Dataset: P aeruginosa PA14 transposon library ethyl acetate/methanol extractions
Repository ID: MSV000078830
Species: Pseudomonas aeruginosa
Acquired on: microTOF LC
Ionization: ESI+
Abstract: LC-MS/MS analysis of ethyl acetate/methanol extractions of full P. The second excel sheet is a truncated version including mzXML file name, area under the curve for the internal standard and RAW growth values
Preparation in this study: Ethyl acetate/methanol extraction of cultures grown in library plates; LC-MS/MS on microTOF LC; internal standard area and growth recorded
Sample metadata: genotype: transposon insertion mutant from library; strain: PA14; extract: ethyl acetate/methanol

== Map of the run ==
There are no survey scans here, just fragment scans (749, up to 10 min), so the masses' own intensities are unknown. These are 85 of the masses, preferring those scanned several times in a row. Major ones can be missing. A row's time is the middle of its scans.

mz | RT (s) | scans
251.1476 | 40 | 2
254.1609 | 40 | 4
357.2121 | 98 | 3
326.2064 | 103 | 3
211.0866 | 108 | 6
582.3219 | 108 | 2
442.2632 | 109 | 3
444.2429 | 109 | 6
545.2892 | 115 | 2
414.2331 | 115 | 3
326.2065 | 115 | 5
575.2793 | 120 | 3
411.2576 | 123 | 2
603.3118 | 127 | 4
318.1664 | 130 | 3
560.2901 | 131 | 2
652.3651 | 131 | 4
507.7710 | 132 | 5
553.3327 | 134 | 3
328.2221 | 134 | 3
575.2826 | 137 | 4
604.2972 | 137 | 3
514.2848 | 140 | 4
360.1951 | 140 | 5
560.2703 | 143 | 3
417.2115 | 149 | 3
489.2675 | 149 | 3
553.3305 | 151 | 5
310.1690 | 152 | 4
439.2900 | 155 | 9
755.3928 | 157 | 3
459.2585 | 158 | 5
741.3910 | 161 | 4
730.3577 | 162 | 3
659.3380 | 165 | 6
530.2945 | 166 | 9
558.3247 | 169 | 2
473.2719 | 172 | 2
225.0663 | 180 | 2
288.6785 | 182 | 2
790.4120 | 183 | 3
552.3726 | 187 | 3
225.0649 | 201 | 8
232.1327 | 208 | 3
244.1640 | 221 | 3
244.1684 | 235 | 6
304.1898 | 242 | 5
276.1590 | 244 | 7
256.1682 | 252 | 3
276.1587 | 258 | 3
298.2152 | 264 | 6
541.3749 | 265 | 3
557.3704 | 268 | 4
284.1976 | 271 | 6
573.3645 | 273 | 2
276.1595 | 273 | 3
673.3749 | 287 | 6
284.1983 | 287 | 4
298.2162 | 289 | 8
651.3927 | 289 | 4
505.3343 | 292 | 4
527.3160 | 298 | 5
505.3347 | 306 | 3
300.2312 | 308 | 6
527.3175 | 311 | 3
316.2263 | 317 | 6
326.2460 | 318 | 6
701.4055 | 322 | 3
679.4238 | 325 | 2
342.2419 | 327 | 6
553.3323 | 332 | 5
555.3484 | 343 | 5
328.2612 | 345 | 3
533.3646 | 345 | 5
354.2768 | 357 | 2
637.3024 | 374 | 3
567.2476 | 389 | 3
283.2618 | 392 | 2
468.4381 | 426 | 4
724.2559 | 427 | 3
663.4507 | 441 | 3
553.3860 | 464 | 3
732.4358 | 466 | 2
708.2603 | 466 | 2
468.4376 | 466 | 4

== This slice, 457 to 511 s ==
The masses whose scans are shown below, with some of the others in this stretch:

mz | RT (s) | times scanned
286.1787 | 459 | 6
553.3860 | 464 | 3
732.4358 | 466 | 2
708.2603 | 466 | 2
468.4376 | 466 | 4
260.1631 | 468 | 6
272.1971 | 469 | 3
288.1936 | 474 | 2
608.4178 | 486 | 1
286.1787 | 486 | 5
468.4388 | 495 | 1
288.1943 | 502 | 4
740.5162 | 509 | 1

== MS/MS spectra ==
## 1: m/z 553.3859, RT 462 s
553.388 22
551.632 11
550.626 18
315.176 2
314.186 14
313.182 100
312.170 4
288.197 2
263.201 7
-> Ion formula probably C30H58NaO5S+. (p = 0.71).
Chance of each structure for C30H58O5S [M+Na]+:
- Didodecyl 3,3'-sulphinylbispropionate, CCCCCCCCCCCCOC(=O)CC[S+]([O-])CCC(=O)OCCCCCCCCCCCC, p=37%
- something else, p=63%

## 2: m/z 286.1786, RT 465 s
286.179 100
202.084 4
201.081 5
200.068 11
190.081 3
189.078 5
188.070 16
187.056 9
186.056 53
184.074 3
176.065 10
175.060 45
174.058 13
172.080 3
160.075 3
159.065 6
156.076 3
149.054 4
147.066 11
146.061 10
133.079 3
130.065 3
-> Likely formula C18H23NO2 ([M+H]+, ion C18H24NO2+).

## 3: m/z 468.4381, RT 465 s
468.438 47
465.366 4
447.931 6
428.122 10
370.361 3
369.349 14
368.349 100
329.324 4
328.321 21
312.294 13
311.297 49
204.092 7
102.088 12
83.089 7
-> [M+H]+ of C29H57NO3; a weak lead is CCCCCCCCCCCCCCCCCC(=O)OCCN1C(C)(C)CC(O)CC1(C)C or something close to it. (p = 0.61). Class: Fatty Acyls.
Fragment ions:
- 311.297 C20H39O2+ (loss of C9H19NO)
- 328.321 C20H42NO2+ (loss of C9H16O)
- 368.349 C23H46NO2+ (loss of C6H12O)
- 369.349 C27H45+
- 468.438 C29H58NO3+ precursor

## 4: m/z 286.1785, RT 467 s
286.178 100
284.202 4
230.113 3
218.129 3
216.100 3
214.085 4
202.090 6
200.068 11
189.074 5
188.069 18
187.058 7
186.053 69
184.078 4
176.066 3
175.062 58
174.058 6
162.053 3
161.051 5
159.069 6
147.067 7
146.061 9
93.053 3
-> Likely formula C18H23NO2 ([M+H]+, ion C18H24NO2+). (p = 0.94). Class: Quinolines and derivatives.
Fragment ions:
- 146.061 C9H8NO+ (loss of C9H16O)
- 162.053 C9H8NO2+ (loss of C9H16)
- 188.069 C11H10NO2+ (loss of C7H14)
- 214.085 C13H12NO2+ (loss of C5H12)
- 286.178 C18H24NO2+ precursor
Chance of each structure for C18H23NO2 [M+H]+:
- 1-hydroxy-2-(non-1-en-1-yl)quinolin-4-one, CCCCCCCC=Cc1cc(=O)c2ccccc2n1O, p=31%
- CCCCCCCC=Cc1[nH]c2ccccc2c(=O)c1O (in silico), p=12%
- something else, p=57%

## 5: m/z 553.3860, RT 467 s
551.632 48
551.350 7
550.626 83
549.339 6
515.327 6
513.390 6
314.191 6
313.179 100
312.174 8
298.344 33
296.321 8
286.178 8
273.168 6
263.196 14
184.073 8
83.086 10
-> Ion formula probably C30H58NaO5S+. Much of the strong signal is not assigned to this ion.

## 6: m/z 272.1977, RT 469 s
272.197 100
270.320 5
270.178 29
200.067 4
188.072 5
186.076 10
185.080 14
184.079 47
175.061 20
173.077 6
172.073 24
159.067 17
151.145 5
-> Likely magnesium adduct ion: MgC13H27N3Na+. A better scan would help confirm this. (p = 0.53)

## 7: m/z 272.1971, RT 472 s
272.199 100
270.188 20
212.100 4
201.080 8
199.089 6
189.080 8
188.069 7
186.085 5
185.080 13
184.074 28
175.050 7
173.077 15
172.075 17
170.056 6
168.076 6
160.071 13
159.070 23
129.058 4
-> Likely magnesium adduct ion: MgC13H27N3Na+. A better scan would help confirm this. (p = 0.70)

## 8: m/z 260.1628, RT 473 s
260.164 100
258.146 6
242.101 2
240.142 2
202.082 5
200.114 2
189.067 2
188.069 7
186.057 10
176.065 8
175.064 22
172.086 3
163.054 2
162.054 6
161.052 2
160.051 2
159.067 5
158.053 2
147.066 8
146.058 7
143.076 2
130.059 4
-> Ion formula probably C16H22NO2+. A better scan would help confirm this.

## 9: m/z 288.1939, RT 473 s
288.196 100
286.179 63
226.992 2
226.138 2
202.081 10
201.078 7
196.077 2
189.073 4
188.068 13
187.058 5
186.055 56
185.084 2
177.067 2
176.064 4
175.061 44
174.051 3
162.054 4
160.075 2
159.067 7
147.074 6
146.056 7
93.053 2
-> Ion formula probably C18H26NO2+.

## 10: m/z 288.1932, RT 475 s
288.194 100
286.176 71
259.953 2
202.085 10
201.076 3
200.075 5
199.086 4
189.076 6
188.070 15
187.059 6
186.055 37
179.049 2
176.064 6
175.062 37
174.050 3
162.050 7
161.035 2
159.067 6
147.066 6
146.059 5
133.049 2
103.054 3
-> Ion formula probably C18H26NO2+.

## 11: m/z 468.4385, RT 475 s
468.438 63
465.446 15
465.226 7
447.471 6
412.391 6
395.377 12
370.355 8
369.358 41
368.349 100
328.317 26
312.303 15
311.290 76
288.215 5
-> Likely CCCCCCCCCCCCCCCCCC(=O)OCCN1C(C)(C)CC(O)CC1(C)C or a close isomer (C29H57NO3, [M+H]+). (p = 0.75). Class: Fatty Acyls.
Fragment ions:
- 328.317 C20H42NO2+ (loss of C9H16O)
- 368.349 C23H46NO2+ (loss of C6H12O)
- 468.438 C29H58NO3+ precursor

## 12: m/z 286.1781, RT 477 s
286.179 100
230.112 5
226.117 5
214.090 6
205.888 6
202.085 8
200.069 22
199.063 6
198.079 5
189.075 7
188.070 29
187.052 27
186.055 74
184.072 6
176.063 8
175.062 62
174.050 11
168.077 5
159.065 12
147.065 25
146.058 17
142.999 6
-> Likely calcium adduct ion: CaC15H29NNa+. (p = 0.79)

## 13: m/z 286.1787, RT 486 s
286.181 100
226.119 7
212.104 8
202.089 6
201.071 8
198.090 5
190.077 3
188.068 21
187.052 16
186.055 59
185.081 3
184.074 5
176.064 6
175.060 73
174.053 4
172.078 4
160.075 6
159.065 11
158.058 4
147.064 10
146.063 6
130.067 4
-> Likely calcium adduct ion: CaC15H29NNa+. (p = 0.79)

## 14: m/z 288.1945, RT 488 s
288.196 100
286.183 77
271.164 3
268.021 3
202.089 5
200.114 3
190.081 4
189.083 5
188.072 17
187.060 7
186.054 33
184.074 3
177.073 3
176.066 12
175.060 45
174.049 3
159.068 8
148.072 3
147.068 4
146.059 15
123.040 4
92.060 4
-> Ion formula probably C18H26NO2+. A better scan would help confirm this. Much of the strong signal is not assigned to this ion.

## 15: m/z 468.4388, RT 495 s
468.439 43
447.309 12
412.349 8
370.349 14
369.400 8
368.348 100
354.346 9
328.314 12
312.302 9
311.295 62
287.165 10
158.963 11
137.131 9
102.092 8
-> Likely CCCCCCCCCCCCCCCCCC(=O)OCCN1C(C)(C)CC(O)CC1(C)C or a close isomer (C29H57NO3, [M+H]+). (p = 0.72). Class: Fatty Acyls.
Fragment ions:
- 102.092 C5H12NO+
- 137.131 C10H17+
- 311.295 C20H39O2+ (loss of C9H19NO)
- 370.349 C26H44N+
- 468.439 C29H58NO3+ precursor

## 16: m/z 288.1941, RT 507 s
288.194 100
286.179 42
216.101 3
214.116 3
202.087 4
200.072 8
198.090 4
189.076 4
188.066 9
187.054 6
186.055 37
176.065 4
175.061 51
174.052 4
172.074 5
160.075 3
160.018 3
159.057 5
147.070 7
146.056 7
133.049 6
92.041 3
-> Ion formula C18H26NO2+; adduct and structure open.

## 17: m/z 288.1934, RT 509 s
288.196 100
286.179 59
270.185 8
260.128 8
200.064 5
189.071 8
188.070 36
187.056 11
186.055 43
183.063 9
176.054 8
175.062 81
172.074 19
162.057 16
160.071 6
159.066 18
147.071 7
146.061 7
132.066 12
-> Ion formula C18H26NO2+; adduct and structure open.

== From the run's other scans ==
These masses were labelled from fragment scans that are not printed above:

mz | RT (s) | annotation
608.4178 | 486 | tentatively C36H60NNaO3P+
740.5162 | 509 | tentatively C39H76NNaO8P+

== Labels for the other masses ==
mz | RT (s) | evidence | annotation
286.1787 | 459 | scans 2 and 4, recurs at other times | probably C18H23NO2 [M+H]+ (perhaps background, or a peak's tail)
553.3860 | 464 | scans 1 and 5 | tentatively C30H58NaO5S+
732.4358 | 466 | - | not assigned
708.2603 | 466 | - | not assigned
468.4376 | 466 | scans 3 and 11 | likely CCCCCCCCCCCCCCCCCC(=O)OCCN1C(C)(C)CC(O)CC1(C)C or an isomer, C29H57NO3 [M+H]+, usually a lab contaminant
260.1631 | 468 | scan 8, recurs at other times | tentatively C16H22NO2+ (perhaps background, or a peak's tail)
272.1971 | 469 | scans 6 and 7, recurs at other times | probably a magnesium adduct ion (perhaps background, or a peak's tail)
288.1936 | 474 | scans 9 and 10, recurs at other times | tentatively C18H26NO2+ (perhaps background, or a peak's tail)
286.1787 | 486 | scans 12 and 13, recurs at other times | probably a calcium adduct ion (perhaps background, or a peak's tail)
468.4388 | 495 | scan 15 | likely CCCCCCCCCCCCCCCCCC(=O)OCCN1C(C)(C)CC(O)CC1(C)C or an isomer, C29H57NO3 [M+H]+, usually a lab contaminant
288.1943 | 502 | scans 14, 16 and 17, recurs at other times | tentatively C18H26NO2+ (the spectrum may be mixed) (perhaps background, or a peak's tail)